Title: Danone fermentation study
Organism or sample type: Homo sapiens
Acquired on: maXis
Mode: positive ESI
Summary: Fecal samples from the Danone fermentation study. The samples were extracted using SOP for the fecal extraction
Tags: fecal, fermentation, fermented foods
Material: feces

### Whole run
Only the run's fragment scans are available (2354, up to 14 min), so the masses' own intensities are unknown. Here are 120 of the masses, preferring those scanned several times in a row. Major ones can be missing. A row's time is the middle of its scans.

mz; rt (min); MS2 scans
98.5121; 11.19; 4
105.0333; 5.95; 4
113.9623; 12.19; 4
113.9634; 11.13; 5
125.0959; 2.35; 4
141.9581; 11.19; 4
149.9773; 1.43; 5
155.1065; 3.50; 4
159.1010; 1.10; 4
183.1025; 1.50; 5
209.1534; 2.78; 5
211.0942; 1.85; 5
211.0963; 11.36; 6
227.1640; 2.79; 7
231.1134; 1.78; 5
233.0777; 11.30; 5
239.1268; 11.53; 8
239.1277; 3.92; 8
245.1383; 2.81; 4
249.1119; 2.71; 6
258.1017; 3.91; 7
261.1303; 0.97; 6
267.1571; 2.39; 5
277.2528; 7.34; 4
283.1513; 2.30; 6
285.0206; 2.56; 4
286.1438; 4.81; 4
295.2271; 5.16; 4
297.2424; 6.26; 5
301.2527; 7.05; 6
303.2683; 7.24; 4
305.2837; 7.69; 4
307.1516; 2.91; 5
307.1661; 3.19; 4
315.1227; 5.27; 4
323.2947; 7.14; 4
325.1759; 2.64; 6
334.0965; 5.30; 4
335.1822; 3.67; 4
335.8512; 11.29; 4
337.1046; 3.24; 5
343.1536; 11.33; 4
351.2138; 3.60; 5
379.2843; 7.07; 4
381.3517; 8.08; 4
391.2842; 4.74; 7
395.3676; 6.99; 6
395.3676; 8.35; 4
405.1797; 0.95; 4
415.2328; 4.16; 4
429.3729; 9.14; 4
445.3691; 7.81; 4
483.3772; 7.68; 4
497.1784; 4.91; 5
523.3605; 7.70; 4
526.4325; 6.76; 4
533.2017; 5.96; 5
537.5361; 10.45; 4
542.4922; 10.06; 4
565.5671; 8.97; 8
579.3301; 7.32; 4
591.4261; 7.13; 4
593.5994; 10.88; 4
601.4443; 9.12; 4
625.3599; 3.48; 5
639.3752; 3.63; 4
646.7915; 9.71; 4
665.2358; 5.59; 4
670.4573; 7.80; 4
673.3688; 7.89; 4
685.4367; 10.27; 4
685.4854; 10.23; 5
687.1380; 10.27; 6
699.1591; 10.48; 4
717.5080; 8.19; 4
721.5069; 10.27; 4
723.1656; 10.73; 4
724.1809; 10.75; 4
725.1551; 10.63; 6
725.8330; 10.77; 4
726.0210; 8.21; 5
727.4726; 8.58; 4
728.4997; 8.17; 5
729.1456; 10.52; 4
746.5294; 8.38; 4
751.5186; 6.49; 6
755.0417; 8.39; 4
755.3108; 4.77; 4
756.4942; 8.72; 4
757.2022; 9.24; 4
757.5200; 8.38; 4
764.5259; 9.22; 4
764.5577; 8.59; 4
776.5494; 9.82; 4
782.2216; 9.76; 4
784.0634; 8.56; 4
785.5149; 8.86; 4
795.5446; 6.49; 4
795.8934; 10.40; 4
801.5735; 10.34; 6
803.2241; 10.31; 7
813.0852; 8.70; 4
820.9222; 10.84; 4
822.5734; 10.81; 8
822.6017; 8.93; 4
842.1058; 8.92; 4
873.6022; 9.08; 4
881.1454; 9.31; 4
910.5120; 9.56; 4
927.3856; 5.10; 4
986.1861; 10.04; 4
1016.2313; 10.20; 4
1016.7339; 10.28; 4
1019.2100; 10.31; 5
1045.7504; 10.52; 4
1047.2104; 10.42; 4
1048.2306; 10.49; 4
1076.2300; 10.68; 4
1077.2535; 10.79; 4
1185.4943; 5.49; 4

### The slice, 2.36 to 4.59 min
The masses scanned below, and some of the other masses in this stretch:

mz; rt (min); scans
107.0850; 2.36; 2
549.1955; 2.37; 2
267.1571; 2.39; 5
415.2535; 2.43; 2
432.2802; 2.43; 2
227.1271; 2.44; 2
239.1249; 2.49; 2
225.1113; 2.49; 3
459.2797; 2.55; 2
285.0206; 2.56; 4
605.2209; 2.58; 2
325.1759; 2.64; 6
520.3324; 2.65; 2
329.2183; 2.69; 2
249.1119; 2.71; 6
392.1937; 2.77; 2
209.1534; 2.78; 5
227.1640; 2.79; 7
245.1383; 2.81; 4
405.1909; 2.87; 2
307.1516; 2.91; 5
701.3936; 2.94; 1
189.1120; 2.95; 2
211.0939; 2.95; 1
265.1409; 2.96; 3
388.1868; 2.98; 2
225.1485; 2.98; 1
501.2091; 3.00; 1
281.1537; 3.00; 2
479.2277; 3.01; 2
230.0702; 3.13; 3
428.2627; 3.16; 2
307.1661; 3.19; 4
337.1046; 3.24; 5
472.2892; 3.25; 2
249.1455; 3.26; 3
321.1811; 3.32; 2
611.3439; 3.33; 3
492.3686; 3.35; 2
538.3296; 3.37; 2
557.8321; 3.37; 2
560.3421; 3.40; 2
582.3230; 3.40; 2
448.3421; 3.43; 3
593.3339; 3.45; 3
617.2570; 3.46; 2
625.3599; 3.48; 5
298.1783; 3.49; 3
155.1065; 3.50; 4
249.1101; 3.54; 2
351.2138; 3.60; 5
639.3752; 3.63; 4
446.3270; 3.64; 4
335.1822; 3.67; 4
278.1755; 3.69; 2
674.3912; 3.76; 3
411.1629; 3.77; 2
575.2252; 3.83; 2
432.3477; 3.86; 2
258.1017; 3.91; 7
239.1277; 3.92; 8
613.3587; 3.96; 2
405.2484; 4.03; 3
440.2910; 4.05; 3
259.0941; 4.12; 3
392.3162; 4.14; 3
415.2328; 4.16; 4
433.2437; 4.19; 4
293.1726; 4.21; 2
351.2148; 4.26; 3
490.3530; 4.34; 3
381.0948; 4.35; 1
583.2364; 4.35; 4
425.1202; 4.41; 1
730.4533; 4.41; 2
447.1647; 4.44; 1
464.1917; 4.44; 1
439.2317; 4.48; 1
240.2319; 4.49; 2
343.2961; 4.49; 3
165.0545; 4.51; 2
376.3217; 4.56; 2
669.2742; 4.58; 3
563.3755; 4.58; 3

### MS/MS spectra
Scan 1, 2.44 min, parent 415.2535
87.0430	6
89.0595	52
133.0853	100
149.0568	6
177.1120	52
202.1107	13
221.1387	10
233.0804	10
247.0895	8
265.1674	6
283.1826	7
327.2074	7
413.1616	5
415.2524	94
[M+H]+ of C18H38O10, probably Nonaethylene glycol, OCCOCCOCCOCCOCCOCCOCCOCCOCCO. This scan alone may not settle the call. Estimated probability 0.77.
Peaks:
  415.2524: C18H39O10+ (precursor)
  221.1387: C10H21O5+ from *CCOCCOCCOCCOCCO
  177.1120: C8H17O4+ from *CCOCCOCCOCCO
  133.0853: C6H13O3+ from *CCOCCOCCO
  89.0595: C4H9O2+ from *CCOCCO
  87.0430: C4H7O2+
Possible structures for C18H38O10 [M+H]+ (probability):
  Nonaethylene glycol, OCCOCCOCCOCCOCCOCCOCCOCCOCCO (0.77)
  OCCOCCOCCOCC(COCCO)COCCOCCOCCO (0.05)
  OCCOCCOCCOCCOCCOCC(O)CCC(CO)(CO)CO (0.03)
  something else (0.15)

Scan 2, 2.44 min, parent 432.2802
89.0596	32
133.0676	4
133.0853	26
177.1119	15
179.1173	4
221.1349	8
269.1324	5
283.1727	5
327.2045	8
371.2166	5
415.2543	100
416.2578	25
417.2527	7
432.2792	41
Comes out with scan 1, and the two masses fit one molecule, C18H38O10, as [M+H]+ there and [M+NH4]+ here. The ion is then C18H42NO10+.

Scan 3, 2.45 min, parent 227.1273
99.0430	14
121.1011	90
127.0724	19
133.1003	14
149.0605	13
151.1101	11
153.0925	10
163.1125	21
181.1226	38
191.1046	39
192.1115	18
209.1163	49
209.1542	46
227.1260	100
Tentative composition C12H19O4+. Estimated probability 0.58.
Peaks:
  227.1260: C12H19O4+ (precursor)
  209.1163: C12H17O3+ (loss of H2O)
  181.1226: C11H17O2+ (loss of CH2O2)
  133.1003: C10H13+ (loss of C2H6O4)
  121.1011: C9H13+ (loss of C3H6O4)
  99.0430: C5H7O2+ (loss of C7H12O2)

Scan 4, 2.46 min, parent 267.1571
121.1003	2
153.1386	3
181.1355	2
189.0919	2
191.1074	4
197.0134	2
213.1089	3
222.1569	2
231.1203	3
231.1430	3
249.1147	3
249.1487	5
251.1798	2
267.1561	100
Tentative composition C13H24NaO4+. This scan alone may not settle the call.

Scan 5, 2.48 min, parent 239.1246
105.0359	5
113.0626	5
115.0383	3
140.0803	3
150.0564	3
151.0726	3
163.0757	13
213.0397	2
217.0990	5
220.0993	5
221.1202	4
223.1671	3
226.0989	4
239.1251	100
Tentative composition C11H20NaO4+. This scan alone may not settle the call.

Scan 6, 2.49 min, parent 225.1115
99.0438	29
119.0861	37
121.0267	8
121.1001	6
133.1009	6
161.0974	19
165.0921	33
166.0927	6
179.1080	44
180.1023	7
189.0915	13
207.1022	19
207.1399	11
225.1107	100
Tentative composition C12H17O4+.

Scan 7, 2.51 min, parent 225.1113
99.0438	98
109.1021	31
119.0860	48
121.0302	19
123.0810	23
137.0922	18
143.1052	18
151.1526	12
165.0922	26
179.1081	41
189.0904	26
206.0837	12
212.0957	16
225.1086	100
Precursor loses 2 H2O to 189.0904. Low-mass fragments fit 99.0438 C5H7O2+.

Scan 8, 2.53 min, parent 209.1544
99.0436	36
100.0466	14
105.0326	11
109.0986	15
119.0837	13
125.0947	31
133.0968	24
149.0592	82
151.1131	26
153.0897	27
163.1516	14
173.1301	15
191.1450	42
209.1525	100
Low-mass fragments fit 99.0436 C5H7O2+.

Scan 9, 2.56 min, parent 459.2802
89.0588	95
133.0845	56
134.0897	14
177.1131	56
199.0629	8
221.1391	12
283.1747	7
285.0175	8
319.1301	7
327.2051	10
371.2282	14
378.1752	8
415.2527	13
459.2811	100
[M+H]+ of C20H42O11, probably decaethylene glycol, OCCOCCOCCOCCOCCOCCOCCOCCOCCOCCO.

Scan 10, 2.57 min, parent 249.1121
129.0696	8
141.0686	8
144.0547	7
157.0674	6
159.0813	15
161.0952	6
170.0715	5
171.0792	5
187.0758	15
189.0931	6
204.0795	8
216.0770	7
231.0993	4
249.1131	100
Composition C14H17O4+; not identified further. This scan alone may not settle the call.

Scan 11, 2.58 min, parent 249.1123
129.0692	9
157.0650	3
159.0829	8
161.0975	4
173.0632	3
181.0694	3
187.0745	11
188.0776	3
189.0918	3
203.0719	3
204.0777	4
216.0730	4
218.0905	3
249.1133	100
Precursor loses C2H4O2 to 189.0918. Low-mass fragments fit 129.0692 C10H9+.

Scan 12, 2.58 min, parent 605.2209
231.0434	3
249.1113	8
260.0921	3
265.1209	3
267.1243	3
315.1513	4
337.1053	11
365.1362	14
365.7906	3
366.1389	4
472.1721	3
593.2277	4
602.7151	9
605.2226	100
Composition C28H38NaO13+; not identified further. This scan alone may not settle the call.

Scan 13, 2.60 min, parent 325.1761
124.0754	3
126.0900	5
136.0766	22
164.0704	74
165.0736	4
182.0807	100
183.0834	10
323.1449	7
Tentative composition C16H25N2O5+. This scan alone may not settle the call. Estimated probability 0.80.
Peaks:
  182.0807: C9H12NO3+ (loss of C7H13NO2)
  164.0704: C9H10NO2+ (loss of C7H15NO3)

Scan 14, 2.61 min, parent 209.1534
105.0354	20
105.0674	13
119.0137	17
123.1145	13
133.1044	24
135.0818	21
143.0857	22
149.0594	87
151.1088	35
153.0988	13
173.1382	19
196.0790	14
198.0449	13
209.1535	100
Composition C13H21O2+; not identified further.

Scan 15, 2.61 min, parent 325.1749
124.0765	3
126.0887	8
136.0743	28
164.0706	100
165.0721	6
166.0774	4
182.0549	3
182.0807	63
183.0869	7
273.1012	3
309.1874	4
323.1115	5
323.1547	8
Ion C16H25N2O5+, likely [M+H]+ of C16H24N2O5; structure open. This scan alone may not settle the call. Estimated probability 0.80.
Peaks:
  182.0807: C9H12NO3+ (loss of C7H13NO2)
  164.0706: C9H10NO2+ (loss of C7H15NO3)

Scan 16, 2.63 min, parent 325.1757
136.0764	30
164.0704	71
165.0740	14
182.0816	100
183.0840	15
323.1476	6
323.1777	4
Ion C16H25N2O5+, likely [M+H]+ of C16H24N2O5; structure open. This scan alone may not settle the call. Estimated probability 0.80.
Peaks:
  182.0816: C9H12NO3+ (loss of C7H13NO2)
  164.0704: C9H10NO2+ (loss of C7H15NO3)
  136.0764: C8H10NO+ (loss of C8H15NO4)

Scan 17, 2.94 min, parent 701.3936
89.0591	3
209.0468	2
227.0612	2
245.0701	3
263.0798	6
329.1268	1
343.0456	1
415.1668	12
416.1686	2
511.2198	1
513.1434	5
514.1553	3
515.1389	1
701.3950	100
Tentative composition C30H62NaO16+. This ion alone may not settle the call.

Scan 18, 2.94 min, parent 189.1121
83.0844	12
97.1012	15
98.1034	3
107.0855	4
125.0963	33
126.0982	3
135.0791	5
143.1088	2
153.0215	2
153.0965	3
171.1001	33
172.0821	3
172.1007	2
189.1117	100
Ion C9H17O4+, likely [M+H]+ of C9H16O4; structure open. This scan alone may not settle the call. Estimated probability 0.91.
Peaks:
  189.1117: C9H17O4+ (precursor)
  125.0963: C8H13O+ (loss of CH2O2 + H2O)
  107.0855: C8H11+
  97.1012: C7H13+ (loss of C2H4O4)
  83.0844: C6H11+ (loss of C3H6O4)
Possible structures for C9H16O4 [M+H]+ (probability):
  Azelaic acid, O=C(O)CCCCCCCC(=O)O (0.36)
  something else (0.64)

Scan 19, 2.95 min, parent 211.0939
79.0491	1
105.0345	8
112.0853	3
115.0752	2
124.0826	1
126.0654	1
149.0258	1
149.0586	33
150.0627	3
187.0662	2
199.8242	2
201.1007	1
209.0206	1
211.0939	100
Appears at about the same time as scan 18, and together they fit one molecule, C9H16O4, as [M+H]+ there and [M+Na]+ here. So this ion is probably C9H16NaO4+.

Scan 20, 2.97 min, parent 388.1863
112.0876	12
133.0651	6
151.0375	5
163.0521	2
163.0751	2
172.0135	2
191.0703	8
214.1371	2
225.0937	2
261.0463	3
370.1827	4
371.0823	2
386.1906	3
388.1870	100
No confident match or formula.

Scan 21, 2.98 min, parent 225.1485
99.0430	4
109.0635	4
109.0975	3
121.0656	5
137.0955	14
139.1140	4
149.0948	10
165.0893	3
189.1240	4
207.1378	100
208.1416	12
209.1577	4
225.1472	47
Ion C13H21O3+, likely [M+H]+ of C13H20O3; structure open. This scan alone may not settle the call. Estimated probability 0.91.
Peaks:
  225.1472: C13H21O3+ (precursor)
  207.1378: C13H19O2+ (loss of H2O)
  149.0948: C10H13O+ (loss of C3H8O2)
  137.0955: C9H13O+ (loss of C4H8O2)
  99.0430: C5H7O2+ (loss of C8H14O)

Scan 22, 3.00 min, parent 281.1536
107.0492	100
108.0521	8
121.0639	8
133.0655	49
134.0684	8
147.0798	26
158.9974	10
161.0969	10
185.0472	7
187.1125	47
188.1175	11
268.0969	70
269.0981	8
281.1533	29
Composition C19H21O2+; not identified further. This scan alone may not settle the call. Estimated probability 0.96.
Peaks:
  281.1533: C19H21O2+ (precursor)
  147.0798: C10H11O+ (loss of C9H10O)
  133.0655: C9H9O+ (loss of C10H12O)
  121.0639: C8H9O+ (loss of C11H12O)
  107.0492: C7H7O+ (loss of C12H14O)

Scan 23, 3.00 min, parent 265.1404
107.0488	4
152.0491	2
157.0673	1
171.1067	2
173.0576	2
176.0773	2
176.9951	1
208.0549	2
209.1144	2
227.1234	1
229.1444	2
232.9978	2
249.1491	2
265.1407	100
Tentative composition C13H22NaO4+. This scan alone may not settle the call.

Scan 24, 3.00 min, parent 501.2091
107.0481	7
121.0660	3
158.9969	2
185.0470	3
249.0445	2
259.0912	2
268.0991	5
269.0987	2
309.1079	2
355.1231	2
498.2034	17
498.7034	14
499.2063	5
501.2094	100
Tentative composition C25H34NaO9+. This scan alone may not settle the call.

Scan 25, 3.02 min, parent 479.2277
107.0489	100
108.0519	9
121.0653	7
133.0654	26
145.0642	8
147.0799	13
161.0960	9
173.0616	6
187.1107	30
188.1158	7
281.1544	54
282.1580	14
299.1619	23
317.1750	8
[M+H]+ of C25H34O9; a weak lead is OCC1OC(OC(CCc2ccc(O)cc2)CC(O)CCc2ccc(O)cc2)C(O)C(O)C1O or something close to it. Estimated probability 0.52. Likely class: Diarylheptanoids.
Peaks:
  317.1750: C19H25O4+ (loss of C6H10O5)
  187.1107: C13H15O+
  161.0960: C11H13O+
  147.0799: C10H11O+
  145.0642: C10H9O+
  133.0654: C9H9O+
  121.0653: C8H9O+
  107.0489: C7H7O+
Possible structures for C25H34O9 [M+H]+ (probability):
  OCC1OC(OC(CCc2ccc(O)cc2)CC(O)CCc2ccc(O)cc2)C(O)C(O)C1O (0.32)
  OCC1OC(OC(CCc2ccc(O)cc2)C(O)CCCc2ccc(O)cc2)C(O)C(O)C1O (0.04)
  something else (0.64)

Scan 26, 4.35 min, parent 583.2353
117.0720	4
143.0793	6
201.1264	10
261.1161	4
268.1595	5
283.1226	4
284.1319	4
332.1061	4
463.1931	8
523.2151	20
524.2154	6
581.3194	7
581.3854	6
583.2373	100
Tentative composition C26H40NaO13+. This scan alone may not settle the call.

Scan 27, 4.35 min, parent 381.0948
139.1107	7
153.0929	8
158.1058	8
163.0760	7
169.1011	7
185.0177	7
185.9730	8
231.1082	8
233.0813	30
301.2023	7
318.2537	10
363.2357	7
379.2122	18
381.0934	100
Tentative composition C19H18NaO7+. This scan alone may not settle the call.

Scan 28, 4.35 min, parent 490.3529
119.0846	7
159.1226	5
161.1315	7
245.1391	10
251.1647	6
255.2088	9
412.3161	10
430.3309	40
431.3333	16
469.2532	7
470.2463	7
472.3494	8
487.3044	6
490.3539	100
Tentative composition C29H48NO5+.

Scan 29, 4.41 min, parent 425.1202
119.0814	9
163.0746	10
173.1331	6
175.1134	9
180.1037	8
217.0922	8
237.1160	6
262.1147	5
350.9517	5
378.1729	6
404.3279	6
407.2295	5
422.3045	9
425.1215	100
Tentative composition C21H22NaO8+. This scan alone may not settle the call.

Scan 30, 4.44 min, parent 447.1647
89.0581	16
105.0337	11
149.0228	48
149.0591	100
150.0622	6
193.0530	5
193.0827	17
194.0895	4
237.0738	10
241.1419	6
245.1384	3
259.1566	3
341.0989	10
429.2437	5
Tentative composition C23H27O9+. Estimated probability 0.88. Likely class: Benzene and substituted derivatives. This scan alone may not settle the call.
Peaks:
  149.0591: C9H9O2+
  149.0228: C8H5O3+
  105.0337: C7H5O+
Possible structures for C23H26O9 [M+H]+ (probability):
  O=C(OCCOCCOCCOCCOC(=O)c1ccccc1C(=O)O)c1ccccc1 (in silico) (0.10)
  O=C(OCCOCCOC(=O)c1ccccc1C(=O)OCCOCCO)c1ccccc1 (in silico) (0.05)
  something else (0.85)

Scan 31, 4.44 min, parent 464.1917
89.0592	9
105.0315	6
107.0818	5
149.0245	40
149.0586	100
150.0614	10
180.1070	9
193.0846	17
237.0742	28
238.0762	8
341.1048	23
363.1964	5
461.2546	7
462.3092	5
Ion C23H30NO9+, likely [M+NH4]+ of C23H26O9; structure open. This scan alone may not settle the call. Estimated probability 0.90.
Peaks:
  193.0846: C11H13O3+
  149.0586: C9H9O2+
  89.0592: C4H9O2+

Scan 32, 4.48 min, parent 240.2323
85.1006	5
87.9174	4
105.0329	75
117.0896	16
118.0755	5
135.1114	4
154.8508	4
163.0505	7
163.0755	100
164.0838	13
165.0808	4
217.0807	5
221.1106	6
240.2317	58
Tentative composition C15H30NO+. Possibly formed in the source.

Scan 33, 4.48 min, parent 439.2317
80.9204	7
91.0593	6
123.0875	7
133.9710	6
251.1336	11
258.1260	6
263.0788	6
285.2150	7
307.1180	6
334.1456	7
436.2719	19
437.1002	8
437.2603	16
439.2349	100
Unassigned.

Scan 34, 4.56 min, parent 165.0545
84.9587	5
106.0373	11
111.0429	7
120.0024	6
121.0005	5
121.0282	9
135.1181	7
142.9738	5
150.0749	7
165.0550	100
Tentative composition C9H9O3+.

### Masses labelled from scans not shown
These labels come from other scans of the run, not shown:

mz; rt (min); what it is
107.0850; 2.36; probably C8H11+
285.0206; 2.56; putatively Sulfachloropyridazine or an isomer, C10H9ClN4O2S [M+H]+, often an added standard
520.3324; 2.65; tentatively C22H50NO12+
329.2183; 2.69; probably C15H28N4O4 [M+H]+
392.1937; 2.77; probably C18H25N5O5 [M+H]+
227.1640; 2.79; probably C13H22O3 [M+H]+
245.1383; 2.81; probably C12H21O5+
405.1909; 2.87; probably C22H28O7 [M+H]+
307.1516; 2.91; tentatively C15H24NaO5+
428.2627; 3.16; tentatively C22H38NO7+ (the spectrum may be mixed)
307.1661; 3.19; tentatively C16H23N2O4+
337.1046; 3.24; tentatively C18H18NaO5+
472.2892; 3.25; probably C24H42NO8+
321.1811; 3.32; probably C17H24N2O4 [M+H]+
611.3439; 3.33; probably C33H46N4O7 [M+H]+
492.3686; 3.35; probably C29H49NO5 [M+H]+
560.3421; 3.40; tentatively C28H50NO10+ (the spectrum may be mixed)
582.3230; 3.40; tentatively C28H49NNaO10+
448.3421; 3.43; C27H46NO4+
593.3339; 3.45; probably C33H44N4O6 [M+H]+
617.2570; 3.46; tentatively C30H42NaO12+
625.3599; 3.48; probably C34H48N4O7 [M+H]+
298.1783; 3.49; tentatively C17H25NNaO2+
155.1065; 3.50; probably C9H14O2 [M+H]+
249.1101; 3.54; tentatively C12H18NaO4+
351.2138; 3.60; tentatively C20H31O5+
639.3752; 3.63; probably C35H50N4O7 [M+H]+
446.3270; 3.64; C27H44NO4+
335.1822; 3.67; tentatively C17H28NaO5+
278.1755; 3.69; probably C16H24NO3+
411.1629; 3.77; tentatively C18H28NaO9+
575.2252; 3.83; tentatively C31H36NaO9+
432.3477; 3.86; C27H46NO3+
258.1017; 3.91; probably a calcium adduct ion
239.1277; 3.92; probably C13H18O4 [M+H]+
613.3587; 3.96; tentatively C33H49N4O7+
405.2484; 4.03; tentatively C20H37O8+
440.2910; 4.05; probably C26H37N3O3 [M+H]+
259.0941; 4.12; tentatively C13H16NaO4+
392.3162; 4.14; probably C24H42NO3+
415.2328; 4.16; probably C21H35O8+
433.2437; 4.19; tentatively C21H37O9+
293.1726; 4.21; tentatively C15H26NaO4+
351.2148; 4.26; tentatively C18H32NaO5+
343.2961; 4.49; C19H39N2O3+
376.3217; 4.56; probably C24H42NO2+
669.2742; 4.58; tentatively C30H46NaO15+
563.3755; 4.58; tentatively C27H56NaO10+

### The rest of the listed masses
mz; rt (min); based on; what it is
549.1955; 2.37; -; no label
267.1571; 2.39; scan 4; tentatively C13H24NaO4+
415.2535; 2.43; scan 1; likely Nonaethylene glycol, C18H38O10 [M+H]+, usually a lab contaminant
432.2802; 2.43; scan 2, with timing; probably [M+NH4]+ of the molecule that gives 415.2535 (likely Nonaethylene glycol), usually a lab contaminant
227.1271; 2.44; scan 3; tentatively C12H19O4+
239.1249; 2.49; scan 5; tentatively C11H20NaO4+
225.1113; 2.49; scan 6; tentatively C12H17O4+
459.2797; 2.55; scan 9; likely decaethylene glycol, C20H42O11 [M+H]+, usually a lab contaminant
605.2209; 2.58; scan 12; probably C28H38NaO13+
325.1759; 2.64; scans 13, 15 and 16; probably C16H24N2O5 [M+H]+
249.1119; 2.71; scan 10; probably C14H17O4+
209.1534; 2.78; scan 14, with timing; probably [M+H-H2O]+ of the molecule that gives 227.1640 (C13H22O3)
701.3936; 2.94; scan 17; tentatively C30H62NaO16+
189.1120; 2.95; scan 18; probably C9H16O4 [M+H]+
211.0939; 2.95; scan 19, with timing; probably [M+Na]+ of the molecule that gives 189.1120 (C9H16O4)
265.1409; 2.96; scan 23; tentatively C13H22NaO4+
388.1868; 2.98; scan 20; no label
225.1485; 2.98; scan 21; probably C13H20O3 [M+H]+
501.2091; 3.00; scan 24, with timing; probably [M+Na]+ of the molecule that gives 479.2277 (C25H34O9)
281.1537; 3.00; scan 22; probably C19H21O2+
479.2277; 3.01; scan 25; tentatively OCC1OC(OC(CCc2ccc(O)cc2)CC(O)CCc2ccc(O)cc2)C(O)C(O)C1O or an isomer, C25H34O9 [M+H]+
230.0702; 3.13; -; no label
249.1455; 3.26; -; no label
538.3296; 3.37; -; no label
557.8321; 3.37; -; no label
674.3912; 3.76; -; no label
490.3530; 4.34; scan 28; tentatively C29H48NO5+
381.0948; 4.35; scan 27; tentatively C19H18NaO7+
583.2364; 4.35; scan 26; tentatively C26H40NaO13+
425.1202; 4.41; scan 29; tentatively C21H22NaO8+
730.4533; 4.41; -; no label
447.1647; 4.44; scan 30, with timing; probably [M+H]+ of the molecule that gives 464.1917 (C23H26O9)
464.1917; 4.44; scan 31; probably C23H26O9 [M+NH4]+
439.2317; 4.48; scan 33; no label
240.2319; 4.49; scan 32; tentatively C15H30NO+
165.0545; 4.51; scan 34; tentatively C9H9O3+

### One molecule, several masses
- At 2.43 min, 2 masses probably come from one molecule, likely Nonaethylene glycol (C18H38O10), usually a lab contaminant: 415.2535 [M+H]+ and 432.2802 [M+NH4]+.
- At 2.79 min, 2 masses probably come from one molecule, C13H22O3: 227.1640 [M+H]+ and 209.1534 [M+H-H2O]+.
- At 2.95 min, 2 masses probably come from one molecule, C9H16O4: 189.1120 [M+H]+ and 211.0939 [M+Na]+.
- At 3.01 min, 2 masses probably come from one molecule, tentatively OCC1OC(OC(CCc2ccc(O)cc2)CC(O)CCc2ccc(O)cc2)C(O)C(O)C1O or an isomer (C25H34O9): 479.2277 [M+H]+ and 501.2091 [M+Na]+.
- At 4.44 min, 2 masses probably come from one molecule, C23H26O9: 464.1917 [M+NH4]+ and 447.1647 [M+H]+.